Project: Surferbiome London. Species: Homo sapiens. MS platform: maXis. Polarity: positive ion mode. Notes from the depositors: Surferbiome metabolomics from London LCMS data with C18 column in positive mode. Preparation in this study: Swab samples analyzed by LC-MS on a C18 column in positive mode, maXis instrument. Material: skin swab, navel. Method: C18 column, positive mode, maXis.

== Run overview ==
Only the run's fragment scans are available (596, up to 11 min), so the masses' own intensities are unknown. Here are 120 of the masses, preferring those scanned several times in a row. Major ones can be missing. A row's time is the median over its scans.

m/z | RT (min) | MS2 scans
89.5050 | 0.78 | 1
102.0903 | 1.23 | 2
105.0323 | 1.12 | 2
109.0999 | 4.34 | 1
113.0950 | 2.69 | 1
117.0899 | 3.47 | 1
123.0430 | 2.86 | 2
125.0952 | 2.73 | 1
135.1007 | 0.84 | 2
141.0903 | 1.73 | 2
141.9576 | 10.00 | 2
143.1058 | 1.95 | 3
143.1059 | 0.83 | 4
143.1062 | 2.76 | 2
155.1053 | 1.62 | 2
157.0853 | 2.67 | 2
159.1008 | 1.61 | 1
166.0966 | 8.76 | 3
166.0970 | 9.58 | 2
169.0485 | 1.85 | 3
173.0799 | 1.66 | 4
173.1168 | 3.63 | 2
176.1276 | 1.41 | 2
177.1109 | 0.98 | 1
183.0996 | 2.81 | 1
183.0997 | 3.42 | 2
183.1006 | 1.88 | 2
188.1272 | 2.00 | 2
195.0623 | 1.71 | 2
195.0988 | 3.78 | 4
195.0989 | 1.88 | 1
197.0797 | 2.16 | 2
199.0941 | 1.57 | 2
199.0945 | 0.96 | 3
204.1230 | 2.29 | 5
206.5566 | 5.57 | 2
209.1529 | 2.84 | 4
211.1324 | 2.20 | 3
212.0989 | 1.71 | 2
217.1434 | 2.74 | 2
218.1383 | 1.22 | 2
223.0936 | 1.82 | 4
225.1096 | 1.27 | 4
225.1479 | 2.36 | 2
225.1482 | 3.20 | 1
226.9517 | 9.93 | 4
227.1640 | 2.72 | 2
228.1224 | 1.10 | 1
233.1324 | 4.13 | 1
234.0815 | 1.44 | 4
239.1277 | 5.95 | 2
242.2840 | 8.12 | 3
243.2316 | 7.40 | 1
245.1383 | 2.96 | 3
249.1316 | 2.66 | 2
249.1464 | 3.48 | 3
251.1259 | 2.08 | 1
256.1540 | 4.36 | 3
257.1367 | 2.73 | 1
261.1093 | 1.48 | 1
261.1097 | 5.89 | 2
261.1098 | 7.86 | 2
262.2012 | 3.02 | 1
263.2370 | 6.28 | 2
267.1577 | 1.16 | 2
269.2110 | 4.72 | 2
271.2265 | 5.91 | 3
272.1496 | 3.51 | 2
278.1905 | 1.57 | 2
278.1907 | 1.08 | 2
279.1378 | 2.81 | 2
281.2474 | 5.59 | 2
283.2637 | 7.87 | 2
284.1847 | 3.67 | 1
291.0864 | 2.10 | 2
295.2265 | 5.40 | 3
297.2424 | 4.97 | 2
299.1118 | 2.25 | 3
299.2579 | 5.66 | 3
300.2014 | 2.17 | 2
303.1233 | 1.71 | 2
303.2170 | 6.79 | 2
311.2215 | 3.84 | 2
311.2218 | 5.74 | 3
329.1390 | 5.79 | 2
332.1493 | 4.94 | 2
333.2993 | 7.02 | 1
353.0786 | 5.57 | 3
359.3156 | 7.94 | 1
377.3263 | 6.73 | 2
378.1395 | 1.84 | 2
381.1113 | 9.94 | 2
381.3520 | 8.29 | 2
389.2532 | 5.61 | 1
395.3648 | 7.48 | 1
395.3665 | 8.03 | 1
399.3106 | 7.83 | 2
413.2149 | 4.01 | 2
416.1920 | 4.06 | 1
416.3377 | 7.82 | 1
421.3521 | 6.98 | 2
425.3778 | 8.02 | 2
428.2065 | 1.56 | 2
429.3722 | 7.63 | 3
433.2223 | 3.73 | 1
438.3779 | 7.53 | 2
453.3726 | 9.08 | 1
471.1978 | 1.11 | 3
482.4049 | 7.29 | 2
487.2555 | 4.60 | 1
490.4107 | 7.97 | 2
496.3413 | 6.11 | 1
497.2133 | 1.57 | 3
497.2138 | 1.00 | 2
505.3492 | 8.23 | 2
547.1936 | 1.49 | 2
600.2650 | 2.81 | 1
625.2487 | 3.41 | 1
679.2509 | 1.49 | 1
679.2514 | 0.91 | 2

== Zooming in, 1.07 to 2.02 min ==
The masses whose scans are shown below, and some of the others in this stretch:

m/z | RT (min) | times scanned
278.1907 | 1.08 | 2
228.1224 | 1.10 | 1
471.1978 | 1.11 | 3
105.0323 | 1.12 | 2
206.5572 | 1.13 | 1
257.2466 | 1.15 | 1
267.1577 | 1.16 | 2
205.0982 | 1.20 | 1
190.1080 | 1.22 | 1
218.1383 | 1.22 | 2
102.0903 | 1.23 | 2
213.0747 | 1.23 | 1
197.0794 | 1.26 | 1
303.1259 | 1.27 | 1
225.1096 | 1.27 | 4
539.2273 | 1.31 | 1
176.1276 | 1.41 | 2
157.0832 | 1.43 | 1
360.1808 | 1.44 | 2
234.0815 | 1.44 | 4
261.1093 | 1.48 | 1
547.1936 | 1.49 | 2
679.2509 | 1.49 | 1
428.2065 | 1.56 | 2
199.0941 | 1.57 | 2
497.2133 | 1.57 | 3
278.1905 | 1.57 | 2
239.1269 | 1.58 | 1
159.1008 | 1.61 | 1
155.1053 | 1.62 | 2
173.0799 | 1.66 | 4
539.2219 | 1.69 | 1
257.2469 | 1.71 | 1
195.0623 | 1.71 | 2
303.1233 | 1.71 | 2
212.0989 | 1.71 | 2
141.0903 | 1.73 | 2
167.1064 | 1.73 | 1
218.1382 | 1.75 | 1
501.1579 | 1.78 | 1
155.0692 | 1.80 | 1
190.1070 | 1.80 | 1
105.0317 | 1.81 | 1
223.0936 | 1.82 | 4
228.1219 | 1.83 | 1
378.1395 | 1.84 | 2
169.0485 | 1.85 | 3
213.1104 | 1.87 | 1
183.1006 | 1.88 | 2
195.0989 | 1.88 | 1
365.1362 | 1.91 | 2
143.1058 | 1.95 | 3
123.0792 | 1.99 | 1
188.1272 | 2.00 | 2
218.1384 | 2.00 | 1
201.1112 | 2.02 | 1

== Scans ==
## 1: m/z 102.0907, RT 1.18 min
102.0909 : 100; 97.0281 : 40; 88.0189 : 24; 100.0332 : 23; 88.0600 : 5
Tentative composition C5H12NO+. This scan alone may not settle the call.

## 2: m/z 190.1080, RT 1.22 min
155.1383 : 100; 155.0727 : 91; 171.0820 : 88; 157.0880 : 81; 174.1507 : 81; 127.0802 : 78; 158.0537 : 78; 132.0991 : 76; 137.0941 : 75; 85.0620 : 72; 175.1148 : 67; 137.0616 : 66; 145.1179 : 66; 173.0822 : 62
Ion formula C8H16NO4+; adduct and structure open. This scan alone may not settle the call. Some main peaks are unassigned, so the spectrum may be mixed.

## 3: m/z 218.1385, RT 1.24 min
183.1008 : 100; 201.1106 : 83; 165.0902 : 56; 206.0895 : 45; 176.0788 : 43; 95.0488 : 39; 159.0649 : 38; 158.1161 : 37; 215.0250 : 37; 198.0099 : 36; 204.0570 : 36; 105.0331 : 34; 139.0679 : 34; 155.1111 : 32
Ion formula C10H20NO4+; adduct and structure open. Some main peaks are unassigned, so the spectrum may be mixed.

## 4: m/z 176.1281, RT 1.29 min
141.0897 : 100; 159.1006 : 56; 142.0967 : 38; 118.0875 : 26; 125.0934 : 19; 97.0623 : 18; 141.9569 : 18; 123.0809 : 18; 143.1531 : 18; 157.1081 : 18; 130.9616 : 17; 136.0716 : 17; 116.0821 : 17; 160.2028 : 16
Ion formula C8H18NO3+; adduct and structure open.

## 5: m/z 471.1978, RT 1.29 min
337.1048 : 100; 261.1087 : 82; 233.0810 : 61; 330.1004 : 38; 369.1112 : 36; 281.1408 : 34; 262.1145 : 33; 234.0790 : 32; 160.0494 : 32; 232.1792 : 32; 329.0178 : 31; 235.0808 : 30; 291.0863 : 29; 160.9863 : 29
Tentative composition C24H32NaO8+. This scan alone may not settle the call.

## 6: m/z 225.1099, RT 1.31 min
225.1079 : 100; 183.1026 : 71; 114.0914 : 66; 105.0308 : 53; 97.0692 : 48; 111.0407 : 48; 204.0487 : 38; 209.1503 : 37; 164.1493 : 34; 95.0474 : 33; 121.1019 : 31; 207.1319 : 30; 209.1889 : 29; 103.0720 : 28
By mass alone: 114.0914 C6H12NO+. No formula scored well. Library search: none.

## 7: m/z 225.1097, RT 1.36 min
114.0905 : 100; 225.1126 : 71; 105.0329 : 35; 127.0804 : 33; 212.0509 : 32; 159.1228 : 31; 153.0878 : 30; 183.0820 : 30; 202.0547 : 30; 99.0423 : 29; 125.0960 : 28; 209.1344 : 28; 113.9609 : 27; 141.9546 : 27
By mass alone: 159.1228 C6H15N4O+, 125.0960 C8H13O+. No formula scored well. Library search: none.

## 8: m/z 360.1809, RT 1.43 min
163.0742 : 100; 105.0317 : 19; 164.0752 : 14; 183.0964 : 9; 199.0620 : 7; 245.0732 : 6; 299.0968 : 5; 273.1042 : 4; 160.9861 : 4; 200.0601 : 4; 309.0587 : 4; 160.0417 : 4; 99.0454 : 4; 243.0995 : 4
Tentative composition C20H26NO5+.
Peak assignments:
  163.0742 C10H11O2+

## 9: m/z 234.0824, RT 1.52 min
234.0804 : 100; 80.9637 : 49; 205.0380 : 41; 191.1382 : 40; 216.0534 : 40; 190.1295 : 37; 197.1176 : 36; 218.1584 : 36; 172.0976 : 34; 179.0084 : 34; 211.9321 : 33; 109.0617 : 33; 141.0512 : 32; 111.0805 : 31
No formula scored well. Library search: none.

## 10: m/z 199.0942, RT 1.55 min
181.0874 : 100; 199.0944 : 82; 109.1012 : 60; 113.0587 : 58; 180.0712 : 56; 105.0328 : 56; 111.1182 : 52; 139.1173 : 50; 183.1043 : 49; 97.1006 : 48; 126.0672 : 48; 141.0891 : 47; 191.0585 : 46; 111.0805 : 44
By mass alone: 97.1006 C7H13+. No formula scored well. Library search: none.

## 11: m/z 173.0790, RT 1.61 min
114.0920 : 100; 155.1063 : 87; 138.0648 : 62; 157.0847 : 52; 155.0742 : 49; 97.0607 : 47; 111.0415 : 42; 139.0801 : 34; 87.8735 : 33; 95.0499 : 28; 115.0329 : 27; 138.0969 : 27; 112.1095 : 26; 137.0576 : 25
Losses from the precursor: 2 H2O to 137.0576. No formula scored well. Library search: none.

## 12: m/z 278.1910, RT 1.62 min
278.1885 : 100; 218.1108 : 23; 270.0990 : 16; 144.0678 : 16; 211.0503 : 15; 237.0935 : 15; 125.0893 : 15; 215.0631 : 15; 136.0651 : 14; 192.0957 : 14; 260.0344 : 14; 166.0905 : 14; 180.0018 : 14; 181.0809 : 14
Tentative composition C20H24N+. This scan alone may not settle the call. Some main peaks are unassigned, so the spectrum may be mixed.

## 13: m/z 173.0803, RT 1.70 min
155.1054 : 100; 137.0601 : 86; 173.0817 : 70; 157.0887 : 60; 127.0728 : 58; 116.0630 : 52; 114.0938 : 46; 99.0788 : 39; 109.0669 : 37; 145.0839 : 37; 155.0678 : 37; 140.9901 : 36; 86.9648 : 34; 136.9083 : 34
Losses from the precursor: H2O to 155.0678, CO to 145.0839, C2H2O3 to 99.0788. No formula scored well. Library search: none.

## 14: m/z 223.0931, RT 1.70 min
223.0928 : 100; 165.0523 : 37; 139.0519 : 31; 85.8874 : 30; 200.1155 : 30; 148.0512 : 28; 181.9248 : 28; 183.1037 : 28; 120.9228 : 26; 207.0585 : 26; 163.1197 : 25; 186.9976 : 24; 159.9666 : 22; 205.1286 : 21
Tentative composition C10H16NaO4+. This scan alone may not settle the call. Some main peaks are unassigned, so the spectrum may be mixed.

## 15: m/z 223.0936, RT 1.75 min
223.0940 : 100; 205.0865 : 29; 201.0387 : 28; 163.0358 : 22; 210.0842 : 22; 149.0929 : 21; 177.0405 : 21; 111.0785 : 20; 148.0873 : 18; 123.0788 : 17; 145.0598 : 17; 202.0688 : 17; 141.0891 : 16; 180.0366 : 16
Tentative composition C10H16NaO4+. This scan alone may not settle the call.

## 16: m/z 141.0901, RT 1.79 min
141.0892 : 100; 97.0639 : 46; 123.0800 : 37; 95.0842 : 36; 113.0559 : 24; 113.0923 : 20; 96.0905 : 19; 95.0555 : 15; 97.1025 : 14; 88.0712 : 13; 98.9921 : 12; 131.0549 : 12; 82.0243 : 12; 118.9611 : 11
Ion formula C8H13O2+; adduct and structure open. This scan alone may not settle the call.

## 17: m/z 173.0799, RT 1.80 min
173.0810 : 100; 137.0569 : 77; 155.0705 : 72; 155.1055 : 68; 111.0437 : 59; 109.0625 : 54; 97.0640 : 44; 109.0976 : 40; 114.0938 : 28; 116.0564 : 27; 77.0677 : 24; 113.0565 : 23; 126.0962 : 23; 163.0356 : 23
Tentative composition C8H13O4+. This scan alone may not settle the call. Some main peaks are unassigned, so the spectrum may be mixed.

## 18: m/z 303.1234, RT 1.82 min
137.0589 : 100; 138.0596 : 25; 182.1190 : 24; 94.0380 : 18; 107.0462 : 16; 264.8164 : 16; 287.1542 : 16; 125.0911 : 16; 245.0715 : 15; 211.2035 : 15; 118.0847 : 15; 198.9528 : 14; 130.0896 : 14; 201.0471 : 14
Tentative composition C17H19O5+. Some main peaks are unassigned, so the spectrum may be mixed.

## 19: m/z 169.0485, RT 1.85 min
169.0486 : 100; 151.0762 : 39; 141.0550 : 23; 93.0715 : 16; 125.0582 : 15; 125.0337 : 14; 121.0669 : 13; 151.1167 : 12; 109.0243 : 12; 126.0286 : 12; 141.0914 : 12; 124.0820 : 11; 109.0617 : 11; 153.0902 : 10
Ion formula C8H9O4+; adduct and structure open. This scan alone may not settle the call.

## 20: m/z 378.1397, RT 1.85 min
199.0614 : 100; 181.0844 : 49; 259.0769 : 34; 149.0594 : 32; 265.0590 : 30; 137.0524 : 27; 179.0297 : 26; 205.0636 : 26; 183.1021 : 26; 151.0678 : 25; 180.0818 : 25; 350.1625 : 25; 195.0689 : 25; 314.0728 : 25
Tentative composition C15H24NO10+. This scan alone may not settle the call.

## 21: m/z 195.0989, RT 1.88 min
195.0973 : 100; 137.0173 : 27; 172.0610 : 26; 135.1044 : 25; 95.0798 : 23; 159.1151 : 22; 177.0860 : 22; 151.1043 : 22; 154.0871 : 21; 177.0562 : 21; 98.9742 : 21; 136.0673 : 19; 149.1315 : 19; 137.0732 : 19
Ion formula C9H16NaO3+; adduct and structure open. Another ion of the same compound would help confirm this. Some main peaks are unassigned, so the spectrum may be mixed.

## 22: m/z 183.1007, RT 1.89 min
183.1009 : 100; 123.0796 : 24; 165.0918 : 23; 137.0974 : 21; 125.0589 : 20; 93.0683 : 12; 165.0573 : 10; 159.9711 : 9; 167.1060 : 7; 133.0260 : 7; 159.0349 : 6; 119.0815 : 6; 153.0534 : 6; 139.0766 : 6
Tentative composition C10H15O3+.

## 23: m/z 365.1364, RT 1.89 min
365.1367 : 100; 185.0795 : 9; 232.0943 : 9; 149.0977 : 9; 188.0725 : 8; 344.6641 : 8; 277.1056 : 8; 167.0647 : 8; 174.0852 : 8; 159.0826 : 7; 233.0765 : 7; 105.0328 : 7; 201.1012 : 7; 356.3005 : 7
Ion formula C20H22NaO5+; adduct and structure open. Another ion of the same compound would help confirm this.

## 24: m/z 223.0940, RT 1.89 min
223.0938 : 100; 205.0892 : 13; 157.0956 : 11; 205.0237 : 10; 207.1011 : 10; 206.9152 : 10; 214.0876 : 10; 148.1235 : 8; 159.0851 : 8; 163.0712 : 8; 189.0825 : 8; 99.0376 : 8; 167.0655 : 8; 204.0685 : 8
Tentative composition C10H16NaO4+. This scan alone may not settle the call.

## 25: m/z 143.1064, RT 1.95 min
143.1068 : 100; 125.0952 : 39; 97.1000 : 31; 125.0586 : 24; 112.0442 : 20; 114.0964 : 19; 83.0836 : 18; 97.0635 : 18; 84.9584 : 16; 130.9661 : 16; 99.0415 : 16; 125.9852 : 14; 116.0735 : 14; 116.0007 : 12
Ion C8H15O2+, likely [M+H]+ of C8H14O2; structure open.

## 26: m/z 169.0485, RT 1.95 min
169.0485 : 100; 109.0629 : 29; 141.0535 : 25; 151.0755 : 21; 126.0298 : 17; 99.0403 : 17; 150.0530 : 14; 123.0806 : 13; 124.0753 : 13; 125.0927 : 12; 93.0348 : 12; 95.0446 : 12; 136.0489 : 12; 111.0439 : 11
Ion formula C8H9O4+; adduct and structure open. This scan alone may not settle the call.

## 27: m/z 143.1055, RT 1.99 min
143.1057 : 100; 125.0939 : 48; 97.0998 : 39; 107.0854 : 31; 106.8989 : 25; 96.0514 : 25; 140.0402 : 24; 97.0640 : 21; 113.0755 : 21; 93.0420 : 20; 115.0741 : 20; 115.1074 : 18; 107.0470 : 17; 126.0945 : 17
Losses from the precursor: H2O to 125.0939, C2H4 to 115.0741, CH2O2 to 97.0998, C2H6O to 97.0640. By mass alone: 97.0998 C7H13+. No formula scored well. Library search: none.

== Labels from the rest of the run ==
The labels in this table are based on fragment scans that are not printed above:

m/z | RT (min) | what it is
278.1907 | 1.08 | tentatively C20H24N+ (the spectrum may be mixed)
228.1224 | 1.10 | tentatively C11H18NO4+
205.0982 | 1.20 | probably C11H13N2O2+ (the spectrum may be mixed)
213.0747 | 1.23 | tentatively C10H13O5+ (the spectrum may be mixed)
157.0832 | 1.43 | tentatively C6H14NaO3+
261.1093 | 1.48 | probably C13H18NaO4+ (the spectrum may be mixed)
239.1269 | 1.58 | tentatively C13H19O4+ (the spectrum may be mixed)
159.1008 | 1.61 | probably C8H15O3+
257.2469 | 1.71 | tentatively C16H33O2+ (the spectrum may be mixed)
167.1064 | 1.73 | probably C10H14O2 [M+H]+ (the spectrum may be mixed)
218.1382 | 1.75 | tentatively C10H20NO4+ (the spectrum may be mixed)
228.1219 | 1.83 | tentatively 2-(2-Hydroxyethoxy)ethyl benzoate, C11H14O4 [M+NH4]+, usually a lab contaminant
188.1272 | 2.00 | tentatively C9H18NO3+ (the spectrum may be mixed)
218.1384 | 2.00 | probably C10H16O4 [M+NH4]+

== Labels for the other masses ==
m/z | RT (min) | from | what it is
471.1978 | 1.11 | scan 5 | tentatively C24H32NaO8+
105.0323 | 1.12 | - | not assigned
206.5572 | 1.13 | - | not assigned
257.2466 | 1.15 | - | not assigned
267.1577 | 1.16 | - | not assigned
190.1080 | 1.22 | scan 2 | probably C8H16NO4+ (the spectrum may be mixed)
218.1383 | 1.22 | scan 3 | probably C10H20NO4+ (the spectrum may be mixed)
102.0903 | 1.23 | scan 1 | tentatively C5H12NO+
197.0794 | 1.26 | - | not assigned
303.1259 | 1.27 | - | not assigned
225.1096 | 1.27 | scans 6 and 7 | not assigned
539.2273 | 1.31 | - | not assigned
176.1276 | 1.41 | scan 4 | probably C8H18NO3+
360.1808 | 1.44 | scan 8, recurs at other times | tentatively C20H26NO5+ (perhaps background, or a peak's tail)
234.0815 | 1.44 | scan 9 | not assigned
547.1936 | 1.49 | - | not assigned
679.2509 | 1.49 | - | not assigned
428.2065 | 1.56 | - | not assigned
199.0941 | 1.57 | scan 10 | not assigned
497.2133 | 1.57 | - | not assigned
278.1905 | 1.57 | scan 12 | tentatively C20H24N+ (the spectrum may be mixed)
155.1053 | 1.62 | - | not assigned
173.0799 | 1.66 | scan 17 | tentatively C8H13O4+ (the spectrum may be mixed)
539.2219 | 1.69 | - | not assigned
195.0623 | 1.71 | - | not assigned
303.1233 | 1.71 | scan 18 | tentatively C17H19O5+ (the spectrum may be mixed)
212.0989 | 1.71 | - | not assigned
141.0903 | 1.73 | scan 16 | probably C8H13O2+
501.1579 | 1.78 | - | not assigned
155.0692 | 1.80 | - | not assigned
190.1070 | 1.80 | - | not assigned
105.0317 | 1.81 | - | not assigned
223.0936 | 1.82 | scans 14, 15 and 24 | tentatively C10H16NaO4+ (the spectrum may be mixed)
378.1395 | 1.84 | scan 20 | tentatively C15H24NO10+
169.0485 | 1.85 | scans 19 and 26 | probably C8H9O4+
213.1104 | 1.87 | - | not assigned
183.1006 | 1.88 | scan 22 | tentatively C10H15O3+
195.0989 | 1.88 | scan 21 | probably C9H16NaO3+ (the spectrum may be mixed)
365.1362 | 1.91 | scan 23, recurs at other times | probably C20H22NaO5+ (perhaps background, or a peak's tail)
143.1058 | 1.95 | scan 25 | probably C8H14O2 [M+H]+
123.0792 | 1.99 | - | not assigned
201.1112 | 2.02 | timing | probably [M+H]+ of the molecule that gives 218.1384 (C10H16O4)

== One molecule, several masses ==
- At 2.00 min, 2 masses probably come from one molecule, C10H16O4: 218.1384 [M+NH4]+ and 201.1112 [M+H]+.